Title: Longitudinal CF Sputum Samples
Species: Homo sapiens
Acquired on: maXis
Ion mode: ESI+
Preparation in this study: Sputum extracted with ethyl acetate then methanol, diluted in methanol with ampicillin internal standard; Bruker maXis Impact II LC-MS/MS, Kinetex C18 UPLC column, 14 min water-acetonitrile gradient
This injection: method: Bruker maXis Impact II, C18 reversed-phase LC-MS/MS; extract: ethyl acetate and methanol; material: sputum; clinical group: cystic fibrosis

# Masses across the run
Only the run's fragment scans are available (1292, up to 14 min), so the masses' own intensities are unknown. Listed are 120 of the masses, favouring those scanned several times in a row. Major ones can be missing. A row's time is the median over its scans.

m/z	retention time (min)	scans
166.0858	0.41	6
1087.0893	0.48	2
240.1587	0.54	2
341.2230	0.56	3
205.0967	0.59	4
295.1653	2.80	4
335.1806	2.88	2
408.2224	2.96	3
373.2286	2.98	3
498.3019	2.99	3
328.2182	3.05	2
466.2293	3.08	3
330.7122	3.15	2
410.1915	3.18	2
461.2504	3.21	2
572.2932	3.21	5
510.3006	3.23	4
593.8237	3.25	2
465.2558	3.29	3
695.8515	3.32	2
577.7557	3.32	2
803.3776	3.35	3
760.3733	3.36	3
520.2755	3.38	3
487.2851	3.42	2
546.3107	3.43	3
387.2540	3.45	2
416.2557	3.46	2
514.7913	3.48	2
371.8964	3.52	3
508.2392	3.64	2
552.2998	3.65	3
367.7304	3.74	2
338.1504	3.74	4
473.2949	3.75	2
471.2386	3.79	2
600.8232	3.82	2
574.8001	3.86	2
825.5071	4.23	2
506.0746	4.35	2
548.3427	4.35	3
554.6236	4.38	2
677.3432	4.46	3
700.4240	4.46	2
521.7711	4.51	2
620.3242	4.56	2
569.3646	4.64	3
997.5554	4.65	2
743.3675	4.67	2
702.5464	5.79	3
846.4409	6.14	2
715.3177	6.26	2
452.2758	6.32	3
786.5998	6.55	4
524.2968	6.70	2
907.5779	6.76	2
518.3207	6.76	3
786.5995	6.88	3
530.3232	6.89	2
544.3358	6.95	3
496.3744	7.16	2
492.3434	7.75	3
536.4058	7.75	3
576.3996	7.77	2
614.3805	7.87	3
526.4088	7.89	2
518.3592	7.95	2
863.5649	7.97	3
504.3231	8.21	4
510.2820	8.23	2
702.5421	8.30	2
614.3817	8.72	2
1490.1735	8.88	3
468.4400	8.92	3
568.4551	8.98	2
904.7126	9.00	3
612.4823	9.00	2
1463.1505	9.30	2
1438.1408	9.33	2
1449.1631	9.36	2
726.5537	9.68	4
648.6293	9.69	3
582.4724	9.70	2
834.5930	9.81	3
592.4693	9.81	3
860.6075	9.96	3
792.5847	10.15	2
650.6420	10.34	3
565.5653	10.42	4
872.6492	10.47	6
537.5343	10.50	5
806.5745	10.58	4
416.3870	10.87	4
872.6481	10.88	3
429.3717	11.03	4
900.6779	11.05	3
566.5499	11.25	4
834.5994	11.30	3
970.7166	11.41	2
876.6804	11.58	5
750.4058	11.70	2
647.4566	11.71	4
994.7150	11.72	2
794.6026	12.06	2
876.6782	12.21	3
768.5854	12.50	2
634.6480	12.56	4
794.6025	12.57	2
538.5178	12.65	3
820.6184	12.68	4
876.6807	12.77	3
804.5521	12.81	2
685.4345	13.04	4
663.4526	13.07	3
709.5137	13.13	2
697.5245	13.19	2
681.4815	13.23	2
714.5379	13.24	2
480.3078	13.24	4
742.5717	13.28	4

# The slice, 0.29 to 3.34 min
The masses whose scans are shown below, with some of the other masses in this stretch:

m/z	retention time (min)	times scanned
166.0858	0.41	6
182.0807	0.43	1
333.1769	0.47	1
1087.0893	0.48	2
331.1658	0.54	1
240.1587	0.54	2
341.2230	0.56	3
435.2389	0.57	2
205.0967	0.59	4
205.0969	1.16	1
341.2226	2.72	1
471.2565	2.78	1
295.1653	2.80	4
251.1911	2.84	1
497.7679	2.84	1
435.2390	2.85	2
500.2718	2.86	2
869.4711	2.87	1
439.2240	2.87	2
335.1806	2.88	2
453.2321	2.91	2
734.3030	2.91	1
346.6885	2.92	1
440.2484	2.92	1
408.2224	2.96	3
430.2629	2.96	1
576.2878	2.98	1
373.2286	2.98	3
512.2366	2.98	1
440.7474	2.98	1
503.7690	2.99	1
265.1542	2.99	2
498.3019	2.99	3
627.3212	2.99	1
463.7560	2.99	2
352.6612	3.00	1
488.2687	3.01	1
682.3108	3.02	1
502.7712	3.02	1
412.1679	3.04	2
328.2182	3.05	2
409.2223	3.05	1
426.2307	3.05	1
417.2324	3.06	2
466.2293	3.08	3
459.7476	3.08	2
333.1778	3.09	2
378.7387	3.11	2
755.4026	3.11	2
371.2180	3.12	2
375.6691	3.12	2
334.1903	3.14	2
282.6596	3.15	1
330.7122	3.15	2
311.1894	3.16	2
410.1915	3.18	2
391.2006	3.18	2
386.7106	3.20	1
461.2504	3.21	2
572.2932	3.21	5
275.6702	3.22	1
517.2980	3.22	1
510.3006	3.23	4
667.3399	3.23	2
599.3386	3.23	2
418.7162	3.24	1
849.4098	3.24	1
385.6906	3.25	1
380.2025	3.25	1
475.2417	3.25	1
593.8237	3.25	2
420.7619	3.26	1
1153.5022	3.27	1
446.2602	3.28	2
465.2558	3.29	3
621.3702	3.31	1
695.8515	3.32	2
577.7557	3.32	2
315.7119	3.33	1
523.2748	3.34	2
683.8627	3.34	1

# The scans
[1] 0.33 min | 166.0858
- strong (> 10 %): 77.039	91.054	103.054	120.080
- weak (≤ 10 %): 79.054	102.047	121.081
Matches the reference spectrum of Phenylalanine. Formula C9H11NO2, ion [M+H]+, structure NC(Cc1ccccc1)C(=O)O. Compound class: Organic acids and derivatives / Carboxylic acids and derivatives.
Peaks:
- m/z 120.080 C8H10N+ phenylalanine immonium
- m/z 103.054 C8H7+ (CH5NO2 lost)
- m/z 91.054 C7H7+ benzyl/tropylium
- m/z 79.054 C6H7+ from *c1ccccc1
- m/z 77.039 C6H5+ phenyl

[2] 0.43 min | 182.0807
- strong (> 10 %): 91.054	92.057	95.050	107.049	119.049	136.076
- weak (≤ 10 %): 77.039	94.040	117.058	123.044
[M+H]+ of C9H11NO3; best candidate, uncertain: Tyrosine, NC(Cc1ccc(O)cc1)C(=O)O. Confidence 0.63. Likely class: Carboxylic acids and derivatives.
Chance of each structure for C9H11NO3 [M+H]+:
- Tyrosine, NC(Cc1ccc(O)cc1)C(=O)O: 63%
- not listed: 37%
Peaks:
- m/z 136.076 C8H10NO+ (CH2O2 lost)
- m/z 123.044 C7H7O2+ (C2H5NO lost)
- m/z 119.049 C8H7O+ (CH5NO2 lost)
- m/z 107.049 C7H7O+ (C2H5NO2 lost)
- m/z 95.050 C6H7O+ (C3H5NO2 lost)
- m/z 91.054 C7H7+ (C2H5NO3 lost)
- m/z 77.039 C6H5+

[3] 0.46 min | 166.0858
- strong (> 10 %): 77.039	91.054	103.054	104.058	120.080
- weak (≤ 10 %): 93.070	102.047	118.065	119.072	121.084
Formula C9H11NO2, ion [M+H]+. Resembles Phenylalanine (NC(Cc1ccccc1)C(=O)O) but not peak for peak; possibly an isomer. Compound class: Organic acids and derivatives > Carboxylic acids and derivatives.
Peaks:
- m/z 120.080 C8H10N+ (CH2O2 lost)
- m/z 118.065 C8H8N+ (CH4O2 lost)
- m/z 103.054 C8H7+ (CH5NO2 lost)
- m/z 93.070 C7H9+ (C2H3NO2 lost)
- m/z 91.054 C7H7+ (C2H5NO2 lost)
- m/z 77.039 C6H5+ (C3H7NO2 lost)

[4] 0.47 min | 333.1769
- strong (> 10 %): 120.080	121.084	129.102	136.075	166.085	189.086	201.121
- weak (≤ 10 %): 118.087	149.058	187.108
Fragments with one fitting formula: 136.075 C8H10NO+, 120.080 C8H10N+. Formula: undetermined. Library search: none.

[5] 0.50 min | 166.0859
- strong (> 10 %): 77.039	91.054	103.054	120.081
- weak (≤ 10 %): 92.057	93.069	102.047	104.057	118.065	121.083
Level 2: Phenylalanine | C9H11NO2 | [M+H]+ | NC(Cc1ccccc1)C(=O)O. Compound class: Organic acids and derivatives / Carboxylic acids and derivatives.
Peaks:
- m/z 120.081 C8H10N+ phenylalanine immonium
- m/z 118.065 C8H8N+ (CH4O2 lost)
- m/z 103.054 C8H7+ (CH5NO2 lost)
- m/z 93.069 C7H9+ from *Cc1ccccc1
- m/z 91.054 C7H7+ benzyl/tropylium
- m/z 77.039 C6H5+ phenyl

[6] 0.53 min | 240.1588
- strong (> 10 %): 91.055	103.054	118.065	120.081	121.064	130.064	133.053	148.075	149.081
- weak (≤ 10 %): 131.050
Putatively Salbutamol (C13H21NO3, [M+H]+): CC(C)(C)NCC(O)c1ccc(O)c(CO)c1. Compound class: Benzenoids > Benzene and substituted derivatives.
Peaks:
- m/z 131.050 C9H7O+
- m/z 130.064 C9H8N+
- m/z 121.064 C8H9O+
- m/z 120.081 C8H10N+
- m/z 118.065 C8H8N+
- m/z 103.054 C8H7+
- m/z 91.055 C7H7+ benzyl/tropylium

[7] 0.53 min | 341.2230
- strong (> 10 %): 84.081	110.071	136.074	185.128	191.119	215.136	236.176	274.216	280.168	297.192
Fragments with one fitting formula: 110.071 C5H8N3+, 84.081 C5H10N+. Formula: undetermined. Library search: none.

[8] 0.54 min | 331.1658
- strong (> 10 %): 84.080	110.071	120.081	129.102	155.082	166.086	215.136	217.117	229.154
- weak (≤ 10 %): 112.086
Tentative composition C18H23N2O4+. This scan alone may not settle the call. Confidence 0.68.
Peaks:
- m/z 217.117 C9H17N2O4+
- m/z 166.086 C9H12NO2+
- m/z 155.082 C7H11N2O2+
- m/z 129.102 C6H13N2O+
- m/z 120.081 C8H10N+
- m/z 84.080 C5H10N+

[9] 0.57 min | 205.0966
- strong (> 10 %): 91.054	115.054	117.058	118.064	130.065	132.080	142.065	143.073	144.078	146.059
[M+H]+, C11H12N2O2, [nH]1cc(CC(N)C(=O)O)c2ccccc12, Tryptophan [level 2]. Class: Organoheterocyclic compounds > Indoles and derivatives.
Peaks:
- m/z 146.059 C9H8NO+ (C2H5NO lost)
- m/z 143.073 C10H9N+•
- m/z 142.065 C10H8N+ (CH5NO2 lost)
- m/z 132.080 C9H10N+ from *Cc1c[nH]c2ccccc12
- m/z 130.065 C9H8N+ indolylmethyl (quinolinium)
- m/z 118.064 C8H8N+ from *c1c[nH]c2ccccc12
- m/z 117.058 C8H7N+•
- m/z 115.054 C9H7+ (C2H6N2O2 lost)
- m/z 91.054 C7H7+

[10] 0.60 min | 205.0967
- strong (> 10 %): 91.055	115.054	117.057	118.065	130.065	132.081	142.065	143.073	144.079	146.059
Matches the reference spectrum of Tryptophan. Formula C11H12N2O2, ion [M+H]+, structure NC(Cc1c[nH]c2ccccc12)C(=O)O. Class: Organoheterocyclic compounds > Indoles and derivatives.
Peaks:
- m/z 146.059 C9H8NO+ (C2H5NO lost)
- m/z 143.073 C10H9N+•
- m/z 142.065 C10H8N+ (CH5NO2 lost)
- m/z 132.081 C9H10N+ from *Cc1c[nH]c2ccccc12
- m/z 130.065 C9H8N+ indolylmethyl (quinolinium)
- m/z 118.065 C8H8N+ from *c1c[nH]c2ccccc12
- m/z 117.057 C8H7N+•
- m/z 115.054 C9H7+ (C2H6N2O2 lost)
- m/z 91.055 C7H7+

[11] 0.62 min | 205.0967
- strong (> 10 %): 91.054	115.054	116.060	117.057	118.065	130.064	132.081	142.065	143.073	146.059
C11H12N2O2, seen as [M+H]+. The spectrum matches Tryptophan, NC(Cc1c[nH]c2ccccc12)C(=O)O (MSI level 2). Compound class: Organoheterocyclic compounds / Indoles and derivatives.
Peaks:
- m/z 146.059 C9H8NO+ (C2H5NO lost)
- m/z 143.073 C10H9N+•
- m/z 142.065 C10H8N+ (CH5NO2 lost)
- m/z 132.081 C9H10N+ from *Cc1c[nH]c2ccccc12
- m/z 130.064 C9H8N+ indolylmethyl (quinolinium)
- m/z 118.065 C8H8N+ from *c1c[nH]c2ccccc12
- m/z 117.057 C8H7N+•
- m/z 115.054 C9H7+ (C2H6N2O2 lost)
- m/z 91.054 C7H7+

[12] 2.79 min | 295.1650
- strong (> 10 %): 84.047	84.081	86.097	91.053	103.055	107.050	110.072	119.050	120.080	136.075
C15H23N2O4+; most likely C15H22N2O4 as [M+H]+. No structure assigned. Confidence 0.91. Likely class: Carboxylic acids and derivatives.
Peaks:
- m/z 136.075 C8H10NO+
- m/z 120.080 C8H10N+
- m/z 119.050 C8H7O+
- m/z 107.050 C7H7O+
- m/z 103.055 C8H7+
- m/z 91.053 C7H7+
- m/z 86.097 C5H12N+
- m/z 84.081 C5H10N+

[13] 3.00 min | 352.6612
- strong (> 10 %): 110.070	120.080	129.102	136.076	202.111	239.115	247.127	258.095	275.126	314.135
Fragments with one fitting formula: 129.102 C6H13N2O+, 120.080 C8H10N+. Formula: undetermined. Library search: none.

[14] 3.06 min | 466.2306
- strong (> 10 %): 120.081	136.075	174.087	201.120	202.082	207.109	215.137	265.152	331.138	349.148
Fragments with one fitting formula: 174.087 C6H12N3O3+, 136.075 C8H10NO+, 120.081 C8H10N+. Formula: undetermined. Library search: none.

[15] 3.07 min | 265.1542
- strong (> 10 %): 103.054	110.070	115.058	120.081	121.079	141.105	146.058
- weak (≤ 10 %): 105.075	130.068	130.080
C14H21N2O3+; most likely C14H20N2O3 as [M+H]+. No structure assigned. Confidence 0.83. Likely class: Carboxylic acids and derivatives.
Peaks:
- m/z 120.081 C8H10N+
- m/z 103.054 C8H7+

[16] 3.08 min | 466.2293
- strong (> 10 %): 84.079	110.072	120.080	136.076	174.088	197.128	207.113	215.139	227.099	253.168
Tentative composition C21H32N5O7+. This scan alone may not settle the call. Confidence 0.60.
Peaks:
- m/z 215.139 C10H19N2O3+
- m/z 207.113 C11H15N2O2+
- m/z 197.128 C10H17N2O2+
- m/z 136.076 C8H10NO+
- m/z 120.080 C8H10N+

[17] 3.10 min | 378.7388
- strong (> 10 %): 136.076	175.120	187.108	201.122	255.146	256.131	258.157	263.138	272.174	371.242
Fragments with one fitting formula: 136.076 C8H10NO+. Formula: undetermined. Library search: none.

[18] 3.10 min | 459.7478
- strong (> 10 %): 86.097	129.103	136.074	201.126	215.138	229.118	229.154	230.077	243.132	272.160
Formula: undetermined. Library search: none.

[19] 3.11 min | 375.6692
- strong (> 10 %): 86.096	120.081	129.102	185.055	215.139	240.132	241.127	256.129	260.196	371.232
Fragments with one fitting formula: 129.102 C6H13N2O+, 120.081 C8H10N+, 86.096 C5H12N+. Formula: undetermined. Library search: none.

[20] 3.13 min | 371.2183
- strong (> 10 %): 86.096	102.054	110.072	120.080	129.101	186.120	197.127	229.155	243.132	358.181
Fragments with one fitting formula: 129.101 C6H13N2O+, 120.080 C8H10N+, 86.096 C5H12N+. Formula: undetermined. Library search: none.

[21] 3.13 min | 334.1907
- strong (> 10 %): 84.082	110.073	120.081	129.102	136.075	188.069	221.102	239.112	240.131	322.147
Fragments with one fitting formula: 129.102 C6H13N2O+, 120.081 C8H10N+. Formula: undetermined. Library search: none.

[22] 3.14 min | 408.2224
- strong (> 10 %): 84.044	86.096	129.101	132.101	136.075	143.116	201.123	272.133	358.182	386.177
Fragments with one fitting formula: 136.075 C8H10NO+, 129.101 C6H13N2O+, 86.096 C5H12N+, 84.044 C4H6NO+. Formula: undetermined. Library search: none.

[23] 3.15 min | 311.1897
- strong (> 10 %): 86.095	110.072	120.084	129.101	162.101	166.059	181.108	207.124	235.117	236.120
Formula: undetermined. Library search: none.

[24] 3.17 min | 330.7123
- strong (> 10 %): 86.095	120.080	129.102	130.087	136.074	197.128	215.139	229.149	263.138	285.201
Fragments with one fitting formula: 129.102 C6H13N2O+, 120.080 C8H10N+. Formula: undetermined. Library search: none.

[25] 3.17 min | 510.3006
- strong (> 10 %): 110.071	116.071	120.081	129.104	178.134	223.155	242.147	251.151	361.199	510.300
C23H40N7O6+; most likely C23H39N7O6 as [M+H]+. No structure assigned. Confidence 0.86.
Peaks:
- m/z 510.300 C23H40N7O6+ (precursor)
- m/z 251.151 C14H21NO3+•
- m/z 242.147 C9H18N6O2+•
- m/z 223.155 C11H19N4O+
- m/z 178.134 C10H16N3+
- m/z 120.081 C8H10N+
- m/z 116.071 C5H10NO2+
- m/z 110.071 C5H8N3+

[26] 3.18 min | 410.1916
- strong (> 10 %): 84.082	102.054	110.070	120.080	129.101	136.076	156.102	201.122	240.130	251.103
[M+H]+ of C19H27N3O7; a weak lead is Leu-Asp-Tyr, CC(C)CC(N)C(=O)NC(CC(=O)O)C(=O)NC(Cc1ccc(O)cc1)C(=O)O or something close to it. Confidence 0.51. Likely class: Polypeptides.
Peaks:
- m/z 251.103 C12H15N2O4+
- m/z 201.122 C9H17N2O3+
- m/z 156.102 C8H14NO2+
- m/z 136.076 C8H10NO+
- m/z 129.101 C6H13N2O+
- m/z 120.080 C8H10N+
- m/z 110.070 C5H8N3+
- m/z 102.054 C4H8NO2+

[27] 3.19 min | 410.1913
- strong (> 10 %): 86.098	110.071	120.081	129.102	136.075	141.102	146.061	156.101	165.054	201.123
[M+H]+ of C19H27N3O7; a weak lead is Leu-Asp-Tyr, CC(C)CC(N)C(=O)NC(CC(=O)O)C(=O)NC(Cc1ccc(O)cc1)C(=O)O or something close to it. Confidence 0.51. Likely class: Polypeptides.
Peaks:
- m/z 201.123 C9H17N2O3+
- m/z 165.054 C9H9O3+
- m/z 156.101 C8H14NO2+
- m/z 141.102 C7H13N2O+
- m/z 136.075 C8H10NO+
- m/z 129.102 C6H13N2O+
- m/z 120.081 C8H10N+
- m/z 110.071 C5H8N3+

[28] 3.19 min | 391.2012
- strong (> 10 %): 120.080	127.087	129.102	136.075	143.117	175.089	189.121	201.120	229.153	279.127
Fragments with one fitting formula: 129.102 C6H13N2O+, 127.087 C6H11N2O+. Formula: undetermined. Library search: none.

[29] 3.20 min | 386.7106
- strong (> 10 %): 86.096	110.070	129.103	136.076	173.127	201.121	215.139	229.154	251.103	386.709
Fragments with one fitting formula: 86.096 C5H12N+. Formula: undetermined. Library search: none.

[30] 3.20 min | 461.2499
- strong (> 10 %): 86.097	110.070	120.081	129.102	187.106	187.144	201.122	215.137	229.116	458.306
Fragments with one fitting formula: 129.102 C6H13N2O+, 120.081 C8H10N+. Formula: undetermined. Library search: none.

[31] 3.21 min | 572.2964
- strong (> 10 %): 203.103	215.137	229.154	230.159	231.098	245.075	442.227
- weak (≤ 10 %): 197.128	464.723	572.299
Formula: undetermined. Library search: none.

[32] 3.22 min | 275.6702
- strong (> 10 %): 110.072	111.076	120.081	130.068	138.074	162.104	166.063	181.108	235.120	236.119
Formula: undetermined. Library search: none.

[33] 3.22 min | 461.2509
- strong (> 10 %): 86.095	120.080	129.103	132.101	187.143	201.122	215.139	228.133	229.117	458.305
Fragments with one fitting formula: 132.101 C6H14NO2+, 120.080 C8H10N+. Formula: undetermined. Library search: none.

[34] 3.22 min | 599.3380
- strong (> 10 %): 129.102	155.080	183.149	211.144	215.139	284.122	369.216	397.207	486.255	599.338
C27H47N6O9+; most likely C27H46N6O9 as [M+H]+. No structure assigned. Confidence 0.77.
Peaks:
- m/z 599.338 C27H47N6O9+ (precursor)
- m/z 486.255 C21H36N5O8+
- m/z 397.207 C18H29N4O6+
- m/z 215.139 C10H19N2O3+
- m/z 211.144 C11H19N2O2+
- m/z 183.149 C10H19N2O+
- m/z 155.080 C7H11N2O2+
- m/z 129.102 C6H13N2O+

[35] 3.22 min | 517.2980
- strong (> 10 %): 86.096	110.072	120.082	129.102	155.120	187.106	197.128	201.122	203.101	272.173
Fragments with one fitting formula: 129.102 C6H13N2O+, 86.096 C5H12N+. Formula: undetermined. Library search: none.

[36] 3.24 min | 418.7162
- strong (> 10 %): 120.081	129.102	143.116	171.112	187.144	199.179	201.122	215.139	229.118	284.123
Fragments with one fitting formula: 171.112 C8H15N2O2+, 129.102 C6H13N2O+, 120.081 C8H10N+. Formula: undetermined. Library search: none.

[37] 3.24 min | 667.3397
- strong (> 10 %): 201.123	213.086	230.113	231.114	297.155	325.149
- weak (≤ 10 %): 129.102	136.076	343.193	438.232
Fragments with one fitting formula: 129.102 C6H13N2O+. Formula: undetermined. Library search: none.

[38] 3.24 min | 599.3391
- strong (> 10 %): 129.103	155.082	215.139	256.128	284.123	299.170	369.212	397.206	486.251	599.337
C27H47N6O9+; most likely C27H46N6O9 as [M+H]+. No structure assigned. Confidence 0.79.
Peaks:
- m/z 599.337 C27H47N6O9+ (precursor)
- m/z 397.206 C18H29N4O6+
- m/z 369.212 C17H29N4O5+
- m/z 284.123 C12H18N3O5+
- m/z 256.128 C11H18N3O4+
- m/z 215.139 C10H19N2O3+
- m/z 155.082 C7H11N2O2+
- m/z 129.103 C6H13N2O+

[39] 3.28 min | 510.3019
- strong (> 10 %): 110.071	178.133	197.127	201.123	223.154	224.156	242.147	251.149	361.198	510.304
C23H40N7O6+; most likely C23H39N7O6 as [M+H]+. No structure assigned. Confidence 0.87.
Peaks:
- m/z 510.304 C23H40N7O6+ (precursor)
- m/z 251.149 C12H19N4O2+
- m/z 242.147 C9H18N6O2+•
- m/z 223.154 C11H19N4O+
- m/z 201.123 C9H17N2O3+
- m/z 178.133 C10H16N3+
- m/z 110.071 C5H8N3+

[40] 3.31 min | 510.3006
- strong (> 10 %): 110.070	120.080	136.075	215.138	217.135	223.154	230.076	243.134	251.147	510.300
C23H40N7O6+; most likely C23H39N7O6 as [M+H]+. No structure assigned. This scan alone may not settle the call. Confidence 0.81.
Peaks:
- m/z 510.300 C23H40N7O6+ (precursor)
- m/z 251.147 C11H23O6+
- m/z 230.076 C8H12N3O5+
- m/z 223.154 C11H19N4O+
- m/z 215.138 C10H19N2O3+
- m/z 136.075 C8H10NO+
- m/z 120.080 C8H10N+

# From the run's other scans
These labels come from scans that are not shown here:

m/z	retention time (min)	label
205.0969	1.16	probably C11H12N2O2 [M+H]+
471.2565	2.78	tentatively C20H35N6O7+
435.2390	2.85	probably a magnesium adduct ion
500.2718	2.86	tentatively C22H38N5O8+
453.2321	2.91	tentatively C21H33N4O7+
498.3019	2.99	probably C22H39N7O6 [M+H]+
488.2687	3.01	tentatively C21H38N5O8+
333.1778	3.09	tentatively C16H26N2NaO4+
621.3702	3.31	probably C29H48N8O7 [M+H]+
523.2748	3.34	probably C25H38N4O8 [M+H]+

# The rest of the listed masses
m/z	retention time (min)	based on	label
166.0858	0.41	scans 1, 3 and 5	putatively Phenylalanine, C9H11NO2 [M+H]+
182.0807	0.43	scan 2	tentatively Tyrosine, C9H11NO3 [M+H]+
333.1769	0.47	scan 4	no label
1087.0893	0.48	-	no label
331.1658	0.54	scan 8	tentatively C18H23N2O4+
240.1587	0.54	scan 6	putatively Salbutamol, C13H21NO3 [M+H]+
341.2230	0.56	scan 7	no label
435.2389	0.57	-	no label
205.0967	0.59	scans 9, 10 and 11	putatively Tryptophan, C11H12N2O2 [M+H]+
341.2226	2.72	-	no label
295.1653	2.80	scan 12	probably C15H22N2O4 [M+H]+
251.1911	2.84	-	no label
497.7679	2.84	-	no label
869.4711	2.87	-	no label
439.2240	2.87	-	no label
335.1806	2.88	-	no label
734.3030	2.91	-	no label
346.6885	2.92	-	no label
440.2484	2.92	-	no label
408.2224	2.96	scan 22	no label
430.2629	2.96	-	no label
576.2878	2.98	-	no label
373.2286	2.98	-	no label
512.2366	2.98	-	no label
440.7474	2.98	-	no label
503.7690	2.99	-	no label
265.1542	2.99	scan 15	probably C14H20N2O3 [M+H]+
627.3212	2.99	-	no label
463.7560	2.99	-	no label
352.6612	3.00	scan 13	no label
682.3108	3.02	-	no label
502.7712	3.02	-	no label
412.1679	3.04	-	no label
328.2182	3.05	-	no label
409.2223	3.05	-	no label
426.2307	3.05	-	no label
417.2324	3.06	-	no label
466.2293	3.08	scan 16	tentatively C21H32N5O7+
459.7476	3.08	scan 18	no label
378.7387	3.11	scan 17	no label
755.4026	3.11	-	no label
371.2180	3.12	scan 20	no label
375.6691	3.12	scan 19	no label
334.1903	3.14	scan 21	no label
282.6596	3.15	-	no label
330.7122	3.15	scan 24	no label
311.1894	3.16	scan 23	no label
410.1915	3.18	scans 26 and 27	tentatively Leu-Asp-Tyr or an isomer, C19H27N3O7 [M+H]+
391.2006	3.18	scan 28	no label
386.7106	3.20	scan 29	no label
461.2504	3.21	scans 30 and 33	no label
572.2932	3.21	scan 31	no label
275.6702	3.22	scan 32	no label
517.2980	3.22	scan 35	no label
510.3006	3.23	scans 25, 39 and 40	probably C23H39N7O6 [M+H]+
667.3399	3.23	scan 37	no label
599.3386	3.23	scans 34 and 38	probably C27H46N6O9 [M+H]+
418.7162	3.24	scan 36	no label
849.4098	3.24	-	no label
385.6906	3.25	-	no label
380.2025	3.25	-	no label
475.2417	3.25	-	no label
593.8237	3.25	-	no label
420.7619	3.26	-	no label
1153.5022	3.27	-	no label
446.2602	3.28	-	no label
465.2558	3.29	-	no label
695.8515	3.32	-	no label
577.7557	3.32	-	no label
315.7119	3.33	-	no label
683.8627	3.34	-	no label